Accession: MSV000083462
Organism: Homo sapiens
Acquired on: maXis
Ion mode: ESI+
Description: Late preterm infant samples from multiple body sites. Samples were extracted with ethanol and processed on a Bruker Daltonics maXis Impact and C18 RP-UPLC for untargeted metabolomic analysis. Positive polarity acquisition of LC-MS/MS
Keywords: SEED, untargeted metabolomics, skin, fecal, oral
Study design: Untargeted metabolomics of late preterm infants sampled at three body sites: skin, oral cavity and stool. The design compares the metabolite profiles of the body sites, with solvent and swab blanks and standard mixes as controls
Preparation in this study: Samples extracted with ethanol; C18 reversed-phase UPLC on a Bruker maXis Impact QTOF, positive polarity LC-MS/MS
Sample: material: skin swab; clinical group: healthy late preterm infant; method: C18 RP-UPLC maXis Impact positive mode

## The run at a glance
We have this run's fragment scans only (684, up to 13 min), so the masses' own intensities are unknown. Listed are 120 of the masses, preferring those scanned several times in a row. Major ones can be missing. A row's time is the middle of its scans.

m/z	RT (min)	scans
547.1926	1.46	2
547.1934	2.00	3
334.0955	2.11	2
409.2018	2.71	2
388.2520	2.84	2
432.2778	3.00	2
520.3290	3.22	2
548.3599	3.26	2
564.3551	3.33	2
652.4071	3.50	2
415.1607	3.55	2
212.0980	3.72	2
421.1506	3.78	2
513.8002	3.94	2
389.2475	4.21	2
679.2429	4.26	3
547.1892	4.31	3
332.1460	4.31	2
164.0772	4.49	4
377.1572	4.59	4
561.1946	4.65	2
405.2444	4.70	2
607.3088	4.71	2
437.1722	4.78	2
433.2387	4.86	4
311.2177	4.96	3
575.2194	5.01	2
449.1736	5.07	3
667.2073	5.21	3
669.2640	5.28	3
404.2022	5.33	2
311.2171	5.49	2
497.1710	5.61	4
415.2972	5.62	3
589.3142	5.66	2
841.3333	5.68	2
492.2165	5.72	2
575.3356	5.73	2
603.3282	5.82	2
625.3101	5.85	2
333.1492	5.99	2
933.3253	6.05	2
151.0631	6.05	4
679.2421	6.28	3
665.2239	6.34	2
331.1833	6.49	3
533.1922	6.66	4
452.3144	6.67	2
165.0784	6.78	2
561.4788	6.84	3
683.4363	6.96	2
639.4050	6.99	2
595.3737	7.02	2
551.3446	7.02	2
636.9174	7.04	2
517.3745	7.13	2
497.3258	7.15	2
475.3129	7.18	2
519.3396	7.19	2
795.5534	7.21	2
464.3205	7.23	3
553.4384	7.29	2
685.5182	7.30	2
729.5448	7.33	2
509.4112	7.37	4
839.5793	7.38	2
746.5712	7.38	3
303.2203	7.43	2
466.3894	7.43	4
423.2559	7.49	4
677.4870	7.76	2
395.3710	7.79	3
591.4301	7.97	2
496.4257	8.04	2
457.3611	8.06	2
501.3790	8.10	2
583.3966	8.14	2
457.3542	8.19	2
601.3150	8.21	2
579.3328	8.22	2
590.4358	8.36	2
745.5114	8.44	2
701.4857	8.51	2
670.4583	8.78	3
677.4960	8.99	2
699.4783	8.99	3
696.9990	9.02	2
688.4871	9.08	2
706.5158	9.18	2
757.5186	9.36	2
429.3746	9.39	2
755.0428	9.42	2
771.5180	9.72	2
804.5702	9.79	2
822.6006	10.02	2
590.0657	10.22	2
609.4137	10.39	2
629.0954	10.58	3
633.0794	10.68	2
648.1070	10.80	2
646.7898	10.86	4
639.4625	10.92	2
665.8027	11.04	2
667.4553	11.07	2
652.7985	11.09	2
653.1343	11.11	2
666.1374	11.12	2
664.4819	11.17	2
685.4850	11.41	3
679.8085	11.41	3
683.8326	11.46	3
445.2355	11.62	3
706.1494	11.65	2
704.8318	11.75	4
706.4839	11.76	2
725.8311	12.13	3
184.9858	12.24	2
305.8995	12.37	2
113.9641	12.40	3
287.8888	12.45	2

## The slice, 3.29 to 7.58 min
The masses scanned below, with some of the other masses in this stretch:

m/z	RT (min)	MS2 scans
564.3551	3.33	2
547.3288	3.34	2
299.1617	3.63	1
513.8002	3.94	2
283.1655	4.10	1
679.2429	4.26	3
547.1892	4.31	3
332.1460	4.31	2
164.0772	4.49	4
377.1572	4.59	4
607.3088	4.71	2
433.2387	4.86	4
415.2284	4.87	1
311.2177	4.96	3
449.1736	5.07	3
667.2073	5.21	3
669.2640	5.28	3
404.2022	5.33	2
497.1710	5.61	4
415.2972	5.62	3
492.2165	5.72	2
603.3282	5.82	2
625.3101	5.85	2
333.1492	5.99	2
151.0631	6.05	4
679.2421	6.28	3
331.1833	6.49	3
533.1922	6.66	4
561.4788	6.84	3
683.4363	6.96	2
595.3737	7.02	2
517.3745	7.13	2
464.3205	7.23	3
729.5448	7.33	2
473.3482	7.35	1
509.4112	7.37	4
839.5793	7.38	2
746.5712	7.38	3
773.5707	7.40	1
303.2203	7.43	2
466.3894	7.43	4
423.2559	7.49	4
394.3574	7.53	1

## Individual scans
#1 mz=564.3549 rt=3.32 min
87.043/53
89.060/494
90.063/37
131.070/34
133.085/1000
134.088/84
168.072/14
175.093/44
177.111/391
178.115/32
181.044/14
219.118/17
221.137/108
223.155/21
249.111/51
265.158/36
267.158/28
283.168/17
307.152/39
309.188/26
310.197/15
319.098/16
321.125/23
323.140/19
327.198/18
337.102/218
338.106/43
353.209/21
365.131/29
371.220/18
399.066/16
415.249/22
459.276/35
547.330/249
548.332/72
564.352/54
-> Tentative: dodecaethylene glycol (C24H50O13, [M+NH4]+), OCCOCCOCCOCCOCCOCCOCCOCCOCCOCCOCCOCCO, or a close isomer. Class: Organic oxygen compounds / Organooxygen compounds.
Peak formulas, by exact mass: 87.043 C4H7O2+ | 89.060 C4H9O2+ | 131.070 C6H11O3+ | 133.085 C6H13O3+ | 177.111 C8H17O4+ | 221.137 C10H21O5+ | 547.330 C24H51O13+ (loss of NH3)

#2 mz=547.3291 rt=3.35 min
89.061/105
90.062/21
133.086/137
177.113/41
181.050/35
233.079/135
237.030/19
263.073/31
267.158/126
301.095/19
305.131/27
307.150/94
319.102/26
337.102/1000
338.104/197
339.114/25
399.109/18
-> Comes out with scan 1, and the two masses fit one molecule, C24H50O13, as [M+NH4]+ there and [M+H]+ here. [M+H]+ of C24H50O13, probably dodecaethylene glycol, OCCOCCOCCOCCOCCOCCOCCOCCOCCOCCOCCOCCO. (p = 0.76). Likely class: Organooxygen compounds.
Peak formulas, by exact mass: 89.061 C4H9O2+ | 133.086 C6H13O3+ | 177.113 C8H17O4+ | 233.079 C13H13O4+ | 267.158 C15H23O4+ | 337.102 C9H21O13+
Ranked candidates for C24H50O13 [M+H]+: dodecaethylene glycol, OCCOCCOCCOCCOCCOCCOCCOCCOCCOCCOCCOCCO (76%) | other (24%)

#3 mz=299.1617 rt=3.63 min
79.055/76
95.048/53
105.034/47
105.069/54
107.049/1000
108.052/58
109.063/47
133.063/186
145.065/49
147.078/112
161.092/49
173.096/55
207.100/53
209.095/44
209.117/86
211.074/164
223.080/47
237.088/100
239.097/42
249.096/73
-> Ion formula C19H23O3+; adduct and structure open. (p = 0.99). Likely class: Diarylheptanoids.
Peak formulas, by exact mass: 79.055 C6H7+ | 95.048 C6H7O+ | 105.034 C7H5O+ (loss of C12H18O2) | 105.069 C8H9+ (loss of C11H14O3) | 107.049 C7H7O+ (loss of C12H16O2) | 109.063 C7H9O+ (loss of C12H14O2) | 133.063 C9H9O+ (loss of C10H14O2) | 145.065 C10H9O+ (loss of C9H14O2) | 173.096 C12H13O+ (loss of C7H10O2) | 207.100 C12H15O3+ (loss of C7H8) | 209.095 C15H13O+ (loss of C4H10O2) | 209.117 C12H17O3+ (loss of C7H6) | 211.074 C14H11O2+ (loss of C5H12O)

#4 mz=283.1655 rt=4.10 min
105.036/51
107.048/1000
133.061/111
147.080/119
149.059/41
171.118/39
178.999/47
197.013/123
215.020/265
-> Ion formula C19H23O2+; adduct and structure open. (p = 1.00).
Peak formulas, by exact mass: 107.048 C7H7O+ (loss of C12H16O) | 147.080 C10H11O+ (loss of C9H12O) | 149.059 C9H9O2+ (loss of C10H14)
Ranked candidates for C19H24O3 [M+H-H2O]+: Centrolobol, Oc1ccc(CCCCC(O)CCc2ccc(O)cc2)cc1 (10%) | other (90%)

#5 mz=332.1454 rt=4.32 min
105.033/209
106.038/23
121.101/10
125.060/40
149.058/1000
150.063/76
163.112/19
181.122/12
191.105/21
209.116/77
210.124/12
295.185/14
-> C18H18O5, seen as [M+NH4]+; assigned to Diethylene glycol dibenzoate, O=C(OCCOCCOC(=O)c1ccccc1)c1ccccc1. (p = 0.96). Likely class: Benzene and substituted derivatives.
Peak formulas, by exact mass: 105.033 C7H5O+ benzoyl | 125.060 C7H9O2+ | 149.058 C9H9O2+ (loss of C9H13NO3) | 209.116 C12H17O3+ (loss of C6H5NO2)
Ranked candidates for C18H18O5 [M+NH4]+: Diethylene glycol dibenzoate, O=C(OCCOCCOC(=O)c1ccccc1)c1ccccc1 (96%) | other (4%)

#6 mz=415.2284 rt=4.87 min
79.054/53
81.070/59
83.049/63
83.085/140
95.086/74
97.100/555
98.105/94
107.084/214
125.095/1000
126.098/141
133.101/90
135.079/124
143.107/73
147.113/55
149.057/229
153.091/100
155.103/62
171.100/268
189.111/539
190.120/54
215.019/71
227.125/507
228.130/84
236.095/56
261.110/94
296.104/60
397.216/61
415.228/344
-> Ion formula C21H35O8+; adduct and structure open. (p = 0.96).
Peak formulas, by exact mass: 79.054 C6H7+ | 81.070 C6H9+ | 83.049 C5H7O+ | 83.085 C6H11+ | 95.086 C7H11+ | 97.100 C7H13+ | 107.084 C8H11+ | 125.095 C8H13O+ | 133.101 C10H13+ | 135.079 C9H11O+ | 143.107 C8H15O2+ | 153.091 C9H13O2+ | 171.100 C9H15O3+ | 189.111 C9H17O4+ | 215.019 C8H7O7+

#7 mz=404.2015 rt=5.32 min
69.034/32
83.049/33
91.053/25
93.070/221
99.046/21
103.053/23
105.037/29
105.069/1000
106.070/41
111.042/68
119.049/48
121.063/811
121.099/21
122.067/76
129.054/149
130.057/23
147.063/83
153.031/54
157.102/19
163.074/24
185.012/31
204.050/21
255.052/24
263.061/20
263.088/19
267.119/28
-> Likely formula C22H26O6 ([M+NH4]+, ion C22H30NO6+). (p = 0.95).
Peak formulas, by exact mass: 93.070 C7H9+ | 105.069 C8H9+ | 111.042 C6H7O2+ | 119.049 C8H7O+ | 121.063 C8H9O+ | 129.054 C6H9O3+
Ranked candidates for C22H26O6 [M+NH4]+: Cc1ccc(C2OC3COC(c4ccc(C)cc4)OC3C(C(O)CO)O2)cc1 (47%) | Cc1ccc(C2OCC(C(O)C(O)C3COC(c4ccc(C)cc4)O3)O2)cc1 (9%) | Cc1ccccc1C1OC2COC(c3ccccc3C)OC2C(C(O)CO)O1 (4%) | Cc1ccc(C2OCC(C3OC(c4ccc(C)cc4)OC3C(O)CO)O2)cc1 (3%) | other (37%)

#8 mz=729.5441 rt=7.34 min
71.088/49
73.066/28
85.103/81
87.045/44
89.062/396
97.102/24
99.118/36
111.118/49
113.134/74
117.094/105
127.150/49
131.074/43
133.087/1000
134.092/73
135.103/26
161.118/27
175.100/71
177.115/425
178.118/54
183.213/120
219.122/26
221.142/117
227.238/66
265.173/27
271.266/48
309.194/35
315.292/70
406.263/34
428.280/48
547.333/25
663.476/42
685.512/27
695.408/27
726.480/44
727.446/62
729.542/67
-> Best ion formula, uncertain: C37H77O13+. This ion alone may not settle the call. (p = 0.83).
Peak formulas, by exact mass: 87.045 C4H7O2+ | 111.118 C8H15+ | 113.134 C8H17+ | 133.087 C6H13O3+ | 183.213 C13H27+ | 227.238 C15H31O+ | 271.266 C17H35O2+ | 315.292 C19H39O3+ | 663.476 C35H67O11+ | 729.542 C37H77O13+ (precursor)

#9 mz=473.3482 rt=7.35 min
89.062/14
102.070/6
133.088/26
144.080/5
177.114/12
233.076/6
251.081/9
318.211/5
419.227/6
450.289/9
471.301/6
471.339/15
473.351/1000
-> Best ion formula, uncertain: C24H50NaO7+. A better scan would help confirm this.

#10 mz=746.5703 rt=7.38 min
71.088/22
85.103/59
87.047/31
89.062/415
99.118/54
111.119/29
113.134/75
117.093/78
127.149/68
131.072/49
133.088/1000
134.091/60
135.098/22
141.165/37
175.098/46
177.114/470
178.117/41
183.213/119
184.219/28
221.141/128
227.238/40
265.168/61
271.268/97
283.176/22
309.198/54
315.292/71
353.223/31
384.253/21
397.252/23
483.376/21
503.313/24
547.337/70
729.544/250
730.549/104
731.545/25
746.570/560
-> Best ion formula, uncertain: C37H80NO13+. (p = 0.82). Likely class: Organooxygen compounds. A better scan would help confirm this.
Peak formulas, by exact mass: 85.103 C6H13+ | 89.062 C4H9O2+ | 99.118 C7H15+ | 113.134 C8H17+ | 127.149 C9H19+ | 131.072 C6H11O3+ | 133.088 C6H13O3+ | 175.098 C8H15O4+ | 183.213 C13H27+ | 315.292 C19H39O3+ | 547.337 C24H51O13+ (loss of C13H29N) | 729.544 C37H77O13+ (loss of NH3) | 746.570 C37H80NO13+ (precursor)

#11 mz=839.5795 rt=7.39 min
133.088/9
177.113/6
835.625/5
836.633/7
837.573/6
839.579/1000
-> Best ion formula, uncertain: C41H84NaO15+. A better scan would help confirm this.

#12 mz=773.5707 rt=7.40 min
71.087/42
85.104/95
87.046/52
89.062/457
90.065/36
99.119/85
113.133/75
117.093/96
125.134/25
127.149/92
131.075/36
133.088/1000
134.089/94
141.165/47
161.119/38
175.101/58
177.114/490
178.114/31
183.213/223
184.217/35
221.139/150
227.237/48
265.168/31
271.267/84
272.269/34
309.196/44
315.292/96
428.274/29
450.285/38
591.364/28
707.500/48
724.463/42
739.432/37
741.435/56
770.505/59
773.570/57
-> Best ion formula, uncertain: C39H81O14+. This ion alone may not settle the call. (p = 0.68).
Peak formulas, by exact mass: 71.087 C5H11+ | 87.046 C4H7O2+ | 89.062 C4H9O2+ | 113.133 C8H17+ | 117.093 C6H13O2+ | 127.149 C9H19+ | 133.088 C6H13O3+ | 141.165 C10H21+ | 177.114 C8H17O4+ | 183.213 C13H27+ | 221.139 C10H21O5+ | 227.237 C15H31O+ | 315.292 C19H39O3+ | 707.500 C37H71O12+ | 773.570 C39H81O14+ (precursor)

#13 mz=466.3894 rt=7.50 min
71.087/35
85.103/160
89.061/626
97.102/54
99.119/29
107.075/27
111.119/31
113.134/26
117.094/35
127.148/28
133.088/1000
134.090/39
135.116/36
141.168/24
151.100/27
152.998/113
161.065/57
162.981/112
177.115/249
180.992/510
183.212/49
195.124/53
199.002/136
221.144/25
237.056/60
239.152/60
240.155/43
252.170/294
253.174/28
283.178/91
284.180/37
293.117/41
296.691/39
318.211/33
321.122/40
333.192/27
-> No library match. No formula scored well. Low-mass fragments fit 97.102 C7H13+, 89.061 C4H9O2+.

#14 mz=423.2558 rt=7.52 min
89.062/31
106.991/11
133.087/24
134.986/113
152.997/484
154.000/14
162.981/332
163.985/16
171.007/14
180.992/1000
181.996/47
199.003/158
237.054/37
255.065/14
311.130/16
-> Tentatively dibutyl 2-dibutoxyphosphorylbutanedioate, CCCCOC(=O)CC(C(=O)OCCCC)P(=O)(OCCCC)OCCCC (C20H39O7P, [M+H]+). A better scan would help confirm this. (p = 0.52).
Peak formulas, by exact mass: 134.986 C3H4O4P+ | 152.997 C3H6O5P+ | 162.981 C4H4O5P+ | 180.992 C4H6O6P+
Ranked candidates for C20H39O7P [M+H]+: dibutyl 2-dibutoxyphosphorylbutanedioate, CCCCOC(=O)CC(C(=O)OCCCC)P(=O)(OCCCC)OCCCC (52%) | other (48%)

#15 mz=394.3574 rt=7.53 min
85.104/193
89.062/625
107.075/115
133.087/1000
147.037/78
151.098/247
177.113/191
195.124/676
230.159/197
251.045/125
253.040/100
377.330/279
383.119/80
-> Likely formula C21H44O5 ([M+NH4]+, ion C21H48NO5+). (p = 0.94). Likely class: Organooxygen compounds.
Peak formulas, by exact mass: 151.098 C6H15O4+ | 195.124 C8H19O5+ (loss of C13H29N) | 377.330 C21H45O5+ (loss of NH3)
Ranked candidates for C21H44O5 [M+NH4]+: 2-[2-[2-(2-tridecoxyethoxy)ethoxy]ethoxy]ethanol, CCCCCCCCCCCCCOCCOCCOCCOCCO (13%) | 2-[2-[2-(2-tridecan-7-yloxyethoxy)ethoxy]ethoxy]ethanol, CCCCCCC(CCCCCC)OCCOCCOCCOCCO (6%) | CCCCCCCCCCCC(C)OCCOCCOCCOCCO (in silico) (4%) | other (77%)

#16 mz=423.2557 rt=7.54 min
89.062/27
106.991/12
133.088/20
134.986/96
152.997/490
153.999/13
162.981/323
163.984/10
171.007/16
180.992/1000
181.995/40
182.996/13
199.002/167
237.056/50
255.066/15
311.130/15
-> Best ion formula, uncertain: C20H40O7P+. A better scan would help confirm this. (p = 0.68).
Peak formulas, by exact mass: 134.986 C3H4O4P+ | 152.997 C3H6O5P+ | 162.981 C4H4O5P+ | 180.992 C4H6O6P+ | 237.056 C8H14O6P+ (loss of C12H26O)
Ranked candidates for C20H39O7P [M+H]+: dibutyl 2-dibutoxyphosphorylbutanedioate, CCCCOC(=O)CC(C(=O)OCCCC)P(=O)(OCCCC)OCCCC (33%) | other (67%)

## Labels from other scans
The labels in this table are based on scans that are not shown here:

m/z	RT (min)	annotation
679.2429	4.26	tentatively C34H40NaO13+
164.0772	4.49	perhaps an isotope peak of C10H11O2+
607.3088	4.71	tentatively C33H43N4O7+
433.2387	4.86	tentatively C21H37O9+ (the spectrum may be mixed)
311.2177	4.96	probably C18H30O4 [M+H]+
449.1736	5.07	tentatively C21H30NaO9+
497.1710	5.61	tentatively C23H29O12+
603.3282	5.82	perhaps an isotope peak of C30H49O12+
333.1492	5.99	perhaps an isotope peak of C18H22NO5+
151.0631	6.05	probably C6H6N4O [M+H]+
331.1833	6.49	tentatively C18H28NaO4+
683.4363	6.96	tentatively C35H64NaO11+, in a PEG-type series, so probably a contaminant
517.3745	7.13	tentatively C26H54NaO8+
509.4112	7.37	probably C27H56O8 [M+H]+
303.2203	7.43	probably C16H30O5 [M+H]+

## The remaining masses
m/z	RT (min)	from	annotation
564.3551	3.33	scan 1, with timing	probably [M+NH4]+ of the molecule that gives 547.3288 (likely dodecaethylene glycol), usually a lab contaminant
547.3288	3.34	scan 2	likely dodecaethylene glycol, C24H50O13 [M+H]+, usually a lab contaminant
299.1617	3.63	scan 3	C19H23O3+
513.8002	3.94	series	likely a PEG-type polymer or detergent, in a series with steps of C2H4O
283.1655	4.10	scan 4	C19H23O2+
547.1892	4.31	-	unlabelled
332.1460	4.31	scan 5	Diethylene glycol dibenzoate, C18H18O5 [M+NH4]+, usually a lab contaminant
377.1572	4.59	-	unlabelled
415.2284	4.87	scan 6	C21H35O8+
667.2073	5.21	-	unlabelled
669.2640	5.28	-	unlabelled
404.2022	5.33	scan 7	probably C22H26O6 [M+NH4]+
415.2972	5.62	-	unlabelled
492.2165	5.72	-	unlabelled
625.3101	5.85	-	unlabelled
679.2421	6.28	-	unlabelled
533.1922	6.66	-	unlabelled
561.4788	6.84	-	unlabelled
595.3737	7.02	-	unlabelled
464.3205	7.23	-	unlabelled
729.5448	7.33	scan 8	tentatively C37H77O13+
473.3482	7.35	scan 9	tentatively C24H50NaO7+
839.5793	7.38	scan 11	tentatively C41H84NaO15+
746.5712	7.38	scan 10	tentatively C37H80NO13+
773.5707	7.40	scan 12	tentatively C39H81O14+
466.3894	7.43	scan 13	unlabelled
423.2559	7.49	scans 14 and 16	tentatively dibutyl 2-dibutoxyphosphorylbutanedioate, C20H39O7P [M+H]+, usually a lab contaminant
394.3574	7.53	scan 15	probably C21H44O5 [M+NH4]+

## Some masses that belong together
- At 3.34 min, 2 masses probably come from one molecule, likely dodecaethylene glycol (C24H50O13), usually a lab contaminant: 547.3288 [M+H]+ and 564.3551 [M+NH4]+.